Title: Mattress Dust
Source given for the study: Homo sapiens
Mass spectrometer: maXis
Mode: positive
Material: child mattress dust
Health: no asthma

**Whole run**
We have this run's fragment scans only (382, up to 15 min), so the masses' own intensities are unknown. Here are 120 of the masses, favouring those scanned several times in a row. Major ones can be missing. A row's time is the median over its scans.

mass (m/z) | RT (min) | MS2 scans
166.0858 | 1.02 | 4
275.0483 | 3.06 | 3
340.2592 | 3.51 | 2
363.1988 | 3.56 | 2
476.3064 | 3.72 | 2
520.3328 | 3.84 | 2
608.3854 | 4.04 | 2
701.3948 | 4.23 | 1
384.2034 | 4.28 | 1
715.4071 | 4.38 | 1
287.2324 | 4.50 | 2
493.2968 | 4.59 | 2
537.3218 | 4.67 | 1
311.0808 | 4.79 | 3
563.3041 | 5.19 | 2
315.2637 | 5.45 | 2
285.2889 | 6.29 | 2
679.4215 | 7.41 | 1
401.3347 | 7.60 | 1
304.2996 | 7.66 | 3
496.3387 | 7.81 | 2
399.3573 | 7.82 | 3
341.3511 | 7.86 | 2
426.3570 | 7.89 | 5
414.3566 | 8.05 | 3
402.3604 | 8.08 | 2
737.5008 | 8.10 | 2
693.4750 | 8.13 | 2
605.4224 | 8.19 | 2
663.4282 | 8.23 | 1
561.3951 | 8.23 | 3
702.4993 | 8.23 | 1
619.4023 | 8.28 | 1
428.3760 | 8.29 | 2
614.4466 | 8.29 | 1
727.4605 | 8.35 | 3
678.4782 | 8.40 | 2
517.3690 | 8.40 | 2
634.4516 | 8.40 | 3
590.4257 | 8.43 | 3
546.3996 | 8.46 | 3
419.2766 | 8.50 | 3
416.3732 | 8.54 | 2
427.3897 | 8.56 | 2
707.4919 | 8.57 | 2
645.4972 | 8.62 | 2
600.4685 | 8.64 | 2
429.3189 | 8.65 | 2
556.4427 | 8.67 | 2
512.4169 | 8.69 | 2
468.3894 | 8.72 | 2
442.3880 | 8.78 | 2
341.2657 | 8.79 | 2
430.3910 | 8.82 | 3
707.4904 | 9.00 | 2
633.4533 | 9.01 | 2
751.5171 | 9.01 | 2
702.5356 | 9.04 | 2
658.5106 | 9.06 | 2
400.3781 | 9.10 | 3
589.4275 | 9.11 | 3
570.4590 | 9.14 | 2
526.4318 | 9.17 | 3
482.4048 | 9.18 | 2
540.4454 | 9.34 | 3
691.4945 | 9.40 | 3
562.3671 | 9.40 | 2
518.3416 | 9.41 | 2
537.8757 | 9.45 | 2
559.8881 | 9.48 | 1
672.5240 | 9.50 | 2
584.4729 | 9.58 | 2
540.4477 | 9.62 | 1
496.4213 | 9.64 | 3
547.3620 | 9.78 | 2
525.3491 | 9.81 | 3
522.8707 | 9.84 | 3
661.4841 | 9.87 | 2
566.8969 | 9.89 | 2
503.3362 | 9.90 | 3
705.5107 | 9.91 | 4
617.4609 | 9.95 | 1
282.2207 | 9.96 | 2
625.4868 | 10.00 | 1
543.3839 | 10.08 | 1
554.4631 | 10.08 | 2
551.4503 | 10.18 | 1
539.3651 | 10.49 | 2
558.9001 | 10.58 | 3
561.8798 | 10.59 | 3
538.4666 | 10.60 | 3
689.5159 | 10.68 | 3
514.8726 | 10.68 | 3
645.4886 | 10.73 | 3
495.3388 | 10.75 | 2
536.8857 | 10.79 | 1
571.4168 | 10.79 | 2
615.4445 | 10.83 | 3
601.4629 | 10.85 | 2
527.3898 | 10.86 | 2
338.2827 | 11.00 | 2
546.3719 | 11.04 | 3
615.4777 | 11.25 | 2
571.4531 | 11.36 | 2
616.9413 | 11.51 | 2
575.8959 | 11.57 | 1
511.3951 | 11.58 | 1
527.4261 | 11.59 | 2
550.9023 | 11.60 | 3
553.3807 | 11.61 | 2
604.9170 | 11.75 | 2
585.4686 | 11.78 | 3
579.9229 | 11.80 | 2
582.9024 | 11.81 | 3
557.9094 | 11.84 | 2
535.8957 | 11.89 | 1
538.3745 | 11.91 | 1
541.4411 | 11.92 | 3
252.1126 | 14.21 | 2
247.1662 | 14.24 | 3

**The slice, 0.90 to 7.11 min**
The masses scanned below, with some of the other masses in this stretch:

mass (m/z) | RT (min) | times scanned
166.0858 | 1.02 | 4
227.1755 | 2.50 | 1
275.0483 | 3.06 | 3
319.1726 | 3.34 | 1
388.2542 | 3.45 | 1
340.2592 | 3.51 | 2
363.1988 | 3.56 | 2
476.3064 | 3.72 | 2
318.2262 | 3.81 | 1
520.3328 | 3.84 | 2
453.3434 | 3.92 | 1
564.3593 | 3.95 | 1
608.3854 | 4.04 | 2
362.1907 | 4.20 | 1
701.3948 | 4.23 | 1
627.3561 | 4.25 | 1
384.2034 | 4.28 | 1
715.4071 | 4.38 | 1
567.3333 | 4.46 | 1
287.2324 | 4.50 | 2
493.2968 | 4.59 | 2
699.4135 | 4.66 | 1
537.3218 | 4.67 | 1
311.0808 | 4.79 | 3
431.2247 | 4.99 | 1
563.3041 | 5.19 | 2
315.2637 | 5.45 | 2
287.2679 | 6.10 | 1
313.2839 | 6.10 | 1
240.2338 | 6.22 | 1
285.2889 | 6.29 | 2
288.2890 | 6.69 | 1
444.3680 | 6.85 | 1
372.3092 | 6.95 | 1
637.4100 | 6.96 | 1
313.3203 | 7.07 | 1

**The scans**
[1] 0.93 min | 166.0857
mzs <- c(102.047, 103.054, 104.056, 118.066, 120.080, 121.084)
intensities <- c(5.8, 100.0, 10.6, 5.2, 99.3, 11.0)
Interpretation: Best structure, with high confidence: Phenylalanine, NC(Cc1ccccc1)C(=O)O (C9H11NO2, [M+H]+).
Candidates for C9H11NO2 [M+H]+, with the chance of each:
Phenylalanine, NC(Cc1ccccc1)C(=O)O: 92%
other: 8%
Peaks:
120.080 C8H10N+ phenylalanine immonium
118.066 C8H8N+ loss of CH4O2
103.054 C8H7+ loss of CH5NO2

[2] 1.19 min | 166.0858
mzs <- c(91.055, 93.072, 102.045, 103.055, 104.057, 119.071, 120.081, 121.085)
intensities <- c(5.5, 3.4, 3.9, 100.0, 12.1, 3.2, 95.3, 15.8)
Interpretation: Best structure, with high confidence: Phenylalanine, NC(Cc1ccccc1)C(=O)O (C9H11NO2, [M+H]+). Likely class: Carboxylic acids and derivatives.
Candidates for C9H11NO2 [M+H]+, with the chance of each:
Phenylalanine, NC(Cc1ccccc1)C(=O)O: 92%
other: 8%
Peaks:
120.081 C8H10N+ phenylalanine immonium
103.055 C8H7+ loss of CH5NO2
91.055 C7H7+ benzyl/tropylium

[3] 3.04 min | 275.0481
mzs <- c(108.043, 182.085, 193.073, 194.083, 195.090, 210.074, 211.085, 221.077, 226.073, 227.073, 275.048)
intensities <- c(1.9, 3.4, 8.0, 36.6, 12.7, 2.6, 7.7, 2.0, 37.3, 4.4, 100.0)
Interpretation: C13H10N2O3S, seen as [M+H]+. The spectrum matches Ensulizole, O=S(=O)(O)c1ccc2[nH]c(-c3ccccc3)nc2c1 (MSI level 2). Isomers are not excluded.
Peaks:
275.048 C13H11N2O3S+ precursor
211.085 C13H11N2O+ loss of O2S
195.090 C13H11N2+ loss of SO3
108.043 C6H6NO+ loss of C7H5NO2S

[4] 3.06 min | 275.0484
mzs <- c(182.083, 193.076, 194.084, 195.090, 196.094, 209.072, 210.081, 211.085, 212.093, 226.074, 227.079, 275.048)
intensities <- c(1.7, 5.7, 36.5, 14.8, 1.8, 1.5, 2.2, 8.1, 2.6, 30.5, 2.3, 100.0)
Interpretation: Putatively Ensulizole (C13H10N2O3S, [M+H]+): O=S(=O)(O)c1ccc2[nH]c(-c3ccccc3)nc2c1.
Peaks:
275.048 C13H11N2O3S+ precursor
211.085 C13H11N2O+ loss of O2S
193.076 C13H9N2+ loss of H2O3S

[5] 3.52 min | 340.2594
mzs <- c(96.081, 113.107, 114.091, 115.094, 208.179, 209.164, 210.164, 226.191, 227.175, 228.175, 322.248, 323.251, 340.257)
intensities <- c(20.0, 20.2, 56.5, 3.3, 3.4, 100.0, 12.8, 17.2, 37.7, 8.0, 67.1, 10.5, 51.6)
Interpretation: Tentatively O=C1CCCCCNC(=O)CCCCCNC(=O)CCCCCN1 (C18H33N3O3, [M+H]+).
Candidates for C18H33N3O3 [M+H]+, with the chance of each:
O=C1CCCCCNC(=O)CCCCCNC(=O)CCCCCN1: 61%
other: 39%
Peaks:
340.257 C18H34N3O3+ precursor
322.248 C18H32N3O2+ loss of H2O
227.175 C12H23N2O2+ loss of C6H11NO
226.191 C12H24N3O+ loss of C6H10O2
209.164 C12H21N2O+ loss of C6H13NO2
114.091 C6H12NO+
113.107 C6H13N2+
96.081 C6H10N+

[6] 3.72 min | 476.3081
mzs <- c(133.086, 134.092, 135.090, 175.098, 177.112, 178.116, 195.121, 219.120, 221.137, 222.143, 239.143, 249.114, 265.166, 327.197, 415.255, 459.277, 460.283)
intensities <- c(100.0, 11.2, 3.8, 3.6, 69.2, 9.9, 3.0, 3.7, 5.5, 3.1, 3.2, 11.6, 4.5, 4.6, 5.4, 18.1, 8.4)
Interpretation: [M+NH4]+ of C20H42O11, probably decaethylene glycol, OCCOCCOCCOCCOCCOCCOCCOCCOCCOCCO. Likely class: Organooxygen compounds.
Candidates for C20H42O11 [M+NH4]+, with the chance of each:
decaethylene glycol, OCCOCCOCCOCCOCCOCCOCCOCCOCCOCCO: 87%
other: 13%
Peaks:
459.277 C20H43O11+ loss of NH3
415.255 C18H39O10+ loss of C2H7NO
221.137 C10H21O5+
133.086 C6H13O3+

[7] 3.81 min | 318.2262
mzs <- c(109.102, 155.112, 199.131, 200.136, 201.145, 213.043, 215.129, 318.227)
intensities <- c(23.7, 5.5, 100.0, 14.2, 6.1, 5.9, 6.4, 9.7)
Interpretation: Low-mass fragments fit 109.102 C8H13+. Candidate ion formulas, none certain: C16H32NO5+ 0.38. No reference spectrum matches.

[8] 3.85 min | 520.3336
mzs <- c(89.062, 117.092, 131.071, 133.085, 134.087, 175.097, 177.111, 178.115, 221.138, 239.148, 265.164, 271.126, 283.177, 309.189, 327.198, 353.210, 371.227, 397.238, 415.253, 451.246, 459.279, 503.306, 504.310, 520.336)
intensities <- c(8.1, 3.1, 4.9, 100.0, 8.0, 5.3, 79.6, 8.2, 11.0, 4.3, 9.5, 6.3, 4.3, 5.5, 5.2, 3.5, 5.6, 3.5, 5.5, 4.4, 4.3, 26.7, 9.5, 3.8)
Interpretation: [M+NH4]+ of C22H46O12, probably undecaethylene glycol, OCCOCCOCCOCCOCCOCCOCCOCCOCCOCCOCCO. A better scan would help confirm this.
Candidates for C22H46O12 [M+NH4]+, with the chance of each:
undecaethylene glycol, OCCOCCOCCOCCOCCOCCOCCOCCOCCOCCOCCO: 74%
other: 26%
Peaks:
520.336 C22H50NO12+ precursor
503.306 C22H47O12+ loss of NH3
459.279 C20H43O11+ loss of C2H7NO
415.253 C18H39O10+ loss of C4H11NO2
371.227 C16H35O9+ loss of C6H15NO3
327.198 C14H31O8+ loss of C8H19NO4
283.177 C12H27O7+
265.164 C12H25O6+
239.148 C10H23O6+
221.138 C10H21O5+
175.097 C8H15O4+
133.085 C6H13O3+
131.071 C6H11O3+

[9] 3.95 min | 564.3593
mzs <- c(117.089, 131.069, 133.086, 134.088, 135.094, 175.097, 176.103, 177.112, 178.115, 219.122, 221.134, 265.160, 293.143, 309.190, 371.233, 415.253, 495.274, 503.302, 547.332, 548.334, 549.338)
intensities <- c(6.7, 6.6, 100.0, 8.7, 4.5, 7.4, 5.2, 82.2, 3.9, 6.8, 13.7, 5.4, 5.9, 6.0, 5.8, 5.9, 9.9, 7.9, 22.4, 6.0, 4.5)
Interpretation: [M+NH4]+ of C24H50O13, probably dodecaethylene glycol, OCCOCCOCCOCCOCCOCCOCCOCCOCCOCCOCCOCCO. Likely class: Organooxygen compounds.
Candidates for C24H50O13 [M+NH4]+, with the chance of each:
dodecaethylene glycol, OCCOCCOCCOCCOCCOCCOCCOCCOCCOCCOCCOCCO: 88%
other: 12%
Peaks:
547.332 C24H51O13+ loss of NH3
503.302 C22H47O12+ loss of C2H7NO
415.253 C18H39O10+ loss of C6H15NO3
309.190 C14H29O7+
265.160 C19H21O+
221.134 C17H17+
219.122 C10H19O5+
175.097 C8H15O4+
133.086 C6H13O3+
131.069 C6H11O3+

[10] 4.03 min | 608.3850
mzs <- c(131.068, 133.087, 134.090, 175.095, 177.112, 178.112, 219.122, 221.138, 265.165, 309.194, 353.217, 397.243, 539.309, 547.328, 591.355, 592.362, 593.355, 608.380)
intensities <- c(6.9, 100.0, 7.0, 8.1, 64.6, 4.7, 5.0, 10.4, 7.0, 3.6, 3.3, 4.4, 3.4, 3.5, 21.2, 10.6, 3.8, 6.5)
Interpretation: [M+NH4]+ of C26H54O14, probably HO-PEG13-OH, OCCOCCOCCOCCOCCOCCOCCOCCOCCOCCOCCOCCOCCO.
Candidates for C26H54O14 [M+NH4]+, with the chance of each:
HO-PEG13-OH, OCCOCCOCCOCCOCCOCCOCCOCCOCCOCCOCCOCCOCCO: 89%
other: 11%
Peaks:
608.380 C26H58NO14+ precursor
591.355 C26H55O14+ loss of NH3
265.165 C12H25O6+
221.138 C10H21O5+
219.122 C10H19O5+
175.095 C8H15O4+
133.087 C6H13O3+
131.068 C6H11O3+

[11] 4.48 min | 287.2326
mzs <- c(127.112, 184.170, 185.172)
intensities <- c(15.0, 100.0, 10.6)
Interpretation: [M+H]+ of C15H30N2O3, probably carboxymethyl-dimethyl-[3-(octanoylamino)propyl]azanium, CCCCCCCC(=O)NCCC[N+](C)(C)CC(=O)[O-].
Candidates for C15H30N2O3 [M+H]+, with the chance of each:
carboxymethyl-dimethyl-[3-(octanoylamino)propyl]azanium, CCCCCCCC(=O)NCCC[N+](C)(C)CC(=O)[O-]: 82%
other: 18%
Peaks:
184.170 C11H22NO+ loss of C4H9NO2
127.112 C8H15O+ loss of C7H16N2O2

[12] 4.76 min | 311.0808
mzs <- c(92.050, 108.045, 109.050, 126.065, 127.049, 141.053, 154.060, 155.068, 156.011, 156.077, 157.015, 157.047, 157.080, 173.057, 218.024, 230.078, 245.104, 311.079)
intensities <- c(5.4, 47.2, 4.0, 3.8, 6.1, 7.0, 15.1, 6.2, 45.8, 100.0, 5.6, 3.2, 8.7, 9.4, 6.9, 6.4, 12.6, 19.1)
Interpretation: [M+H]+ of C12H14N4O4S, probably Sulfadimethoxine, COc1cc(NS(=O)(=O)c2ccc(N)cc2)nc(OC)n1. Likely class: Benzene and substituted derivatives.
Candidates for C12H14N4O4S [M+H]+, with the chance of each:
Sulfadimethoxine, COc1cc(NS(=O)(=O)c2ccc(N)cc2)nc(OC)n1: 78%
sulphamoprine, COc1cc(OC)nc(NS(=O)(=O)c2ccc(N)cc2)n1: 9%
Sulfadoxine, COc1ncnc(NS(=O)(=O)c2ccc(N)cc2)c1OC: 5%
other: 8%
Peaks:
311.079 C12H15N4O4S+ precursor
245.104 C12H13N4O2+ loss of H2O2S
218.024 C6H8N3O4S+ loss of C6H7N
173.057 C6H9N2O4+ loss of C6H6N2S
156.077 C6H10N3O2+ loss of C6H5NO2S
156.011 C6H6NO2S+ loss of C6H9N3O2
154.060 C6H8N3O2+ loss of C6H7NO2S
127.049 C5H7N2O2+ loss of C7H8N2O2S
108.045 C6H6NO+
92.050 C6H6N+

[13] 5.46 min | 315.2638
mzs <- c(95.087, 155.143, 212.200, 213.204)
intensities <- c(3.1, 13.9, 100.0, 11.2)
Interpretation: Tentatively 2-[3-(decanoylamino)propyl-dimethylazaniumyl]acetate, CCCCCCCCCC(=O)NCCC[N+](C)(C)CC(=O)[O-] (C17H34N2O3, [M+H]+).
Candidates for C17H34N2O3 [M+H]+, with the chance of each:
2-[3-(decanoylamino)propyl-dimethylazaniumyl]acetate, CCCCCCCCCC(=O)NCCC[N+](C)(C)CC(=O)[O-]: 54%
other: 46%
Peaks:
212.200 C13H26NO+ loss of C4H9NO2
155.143 C10H19O+ loss of C7H16N2O2

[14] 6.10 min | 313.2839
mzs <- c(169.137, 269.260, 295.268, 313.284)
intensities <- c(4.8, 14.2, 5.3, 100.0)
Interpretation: Ion formula probably C18H37N2O2+.
Candidates for C18H37N2O2 [M]+, with the chance of each:
CCCCCCCCCCCC1=NCC[N+]1(CCO)CCO: 12%
other: 88%
Peaks:
313.284 C18H37N2O2+ precursor
269.260 C16H33N2O+ loss of C2H4O

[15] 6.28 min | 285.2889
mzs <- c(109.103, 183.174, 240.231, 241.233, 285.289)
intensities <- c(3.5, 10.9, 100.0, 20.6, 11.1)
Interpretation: [M+H]+ of C17H36N2O; probably N-[3-(Dimethylamino)propyl]dodecanamide, CCCCCCCCCCCC(=O)NCCCN(C)C or a near isomer. Likely class: Fatty Acyls.
Peaks:
285.289 C17H37N2O+ precursor
240.231 C15H30NO+ loss of C2H7N
183.174 C12H23O+ loss of C5H14N2

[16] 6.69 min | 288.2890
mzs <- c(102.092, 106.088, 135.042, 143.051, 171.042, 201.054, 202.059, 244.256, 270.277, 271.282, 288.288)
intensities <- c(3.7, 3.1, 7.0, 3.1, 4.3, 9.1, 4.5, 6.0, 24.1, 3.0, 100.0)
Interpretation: The ion is C17H38NO2+.

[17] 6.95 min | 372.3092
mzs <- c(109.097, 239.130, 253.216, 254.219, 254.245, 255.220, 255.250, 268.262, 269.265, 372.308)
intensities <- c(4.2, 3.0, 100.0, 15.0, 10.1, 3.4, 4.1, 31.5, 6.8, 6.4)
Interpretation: Ion formula probably C21H42NO4+.
Candidates for C21H42NO4 [M]+, with the chance of each:
CCCCCCCCCCCC(CC(=O)OCC[N+](C)(C)C)OC(C)=O (in silico): 11%
other: 89%
Peaks:
372.308 C21H42NO4+ precursor
268.262 C17H34NO+ loss of C4H8O3
254.245 C16H32NO+ loss of C5H10O3
253.216 C16H29O2+ loss of C5H13NO2

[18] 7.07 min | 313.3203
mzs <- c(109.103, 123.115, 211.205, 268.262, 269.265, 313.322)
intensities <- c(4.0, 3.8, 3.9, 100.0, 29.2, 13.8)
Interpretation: [M+H]+ of C19H40N2O; probably N-[3-(dimethylamino)propyl]tetradecanamide, CCCCCCCCCCCCCC(=O)NCCCN(C)C or a near isomer. Likely class: Fatty Acyls.
Peaks:
313.322 C19H41N2O+ precursor
268.262 C17H34NO+ loss of C2H7N
109.103 C8H13+

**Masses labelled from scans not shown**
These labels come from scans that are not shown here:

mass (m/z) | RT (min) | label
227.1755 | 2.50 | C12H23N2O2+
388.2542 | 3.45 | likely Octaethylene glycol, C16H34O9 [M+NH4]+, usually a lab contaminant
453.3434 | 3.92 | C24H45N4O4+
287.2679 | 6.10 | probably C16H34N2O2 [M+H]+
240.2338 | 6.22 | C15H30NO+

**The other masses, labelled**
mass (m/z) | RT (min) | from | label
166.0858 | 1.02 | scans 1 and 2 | Phenylalanine, C9H11NO2 [M+H]+
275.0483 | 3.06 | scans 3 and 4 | putatively Ensulizole, C13H10N2O3S [M+H]+, usually a lab contaminant
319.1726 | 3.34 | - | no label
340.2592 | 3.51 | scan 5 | tentatively O=C1CCCCCNC(=O)CCCCCNC(=O)CCCCCN1, C18H33N3O3 [M+H]+, usually a lab contaminant
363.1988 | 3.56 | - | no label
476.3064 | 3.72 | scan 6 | likely decaethylene glycol, C20H42O11 [M+NH4]+, usually a lab contaminant
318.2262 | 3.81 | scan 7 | no label
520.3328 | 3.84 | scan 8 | likely undecaethylene glycol, C22H46O12 [M+NH4]+, usually a lab contaminant
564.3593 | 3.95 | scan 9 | likely dodecaethylene glycol, C24H50O13 [M+NH4]+, usually a lab contaminant
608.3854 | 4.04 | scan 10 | likely HO-PEG13-OH, C26H54O14 [M+NH4]+, usually a lab contaminant
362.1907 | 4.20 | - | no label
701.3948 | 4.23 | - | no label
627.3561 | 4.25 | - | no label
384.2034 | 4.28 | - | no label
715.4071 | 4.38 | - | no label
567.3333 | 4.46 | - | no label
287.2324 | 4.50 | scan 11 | likely carboxymethyl-dimethyl-[3-(octanoylamino)propyl]azanium, C15H30N2O3 [M+H]+, usually a lab contaminant
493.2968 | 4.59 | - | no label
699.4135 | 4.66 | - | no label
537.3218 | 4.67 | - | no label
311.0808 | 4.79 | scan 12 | likely Sulfadimethoxine, C12H14N4O4S [M+H]+, often an added standard
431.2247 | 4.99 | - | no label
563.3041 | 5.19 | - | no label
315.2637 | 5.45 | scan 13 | tentatively 2-[3-(decanoylamino)propyl-dimethylazaniumyl]acetate, C17H34N2O3 [M+H]+, usually a lab contaminant
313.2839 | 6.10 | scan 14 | tentatively C18H37N2O2+
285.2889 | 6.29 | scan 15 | likely N-[3-(Dimethylamino)propyl]dodecanamide or an isomer, C17H36N2O [M+H]+, usually a lab contaminant
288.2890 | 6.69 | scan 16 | probably C17H38NO2+
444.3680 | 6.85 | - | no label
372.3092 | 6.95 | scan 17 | tentatively C21H42NO4+
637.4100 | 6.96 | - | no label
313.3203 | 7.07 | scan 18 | likely N-[3-(dimethylamino)propyl]tetradecanamide or an isomer, C19H40N2O [M+H]+, usually a lab contaminant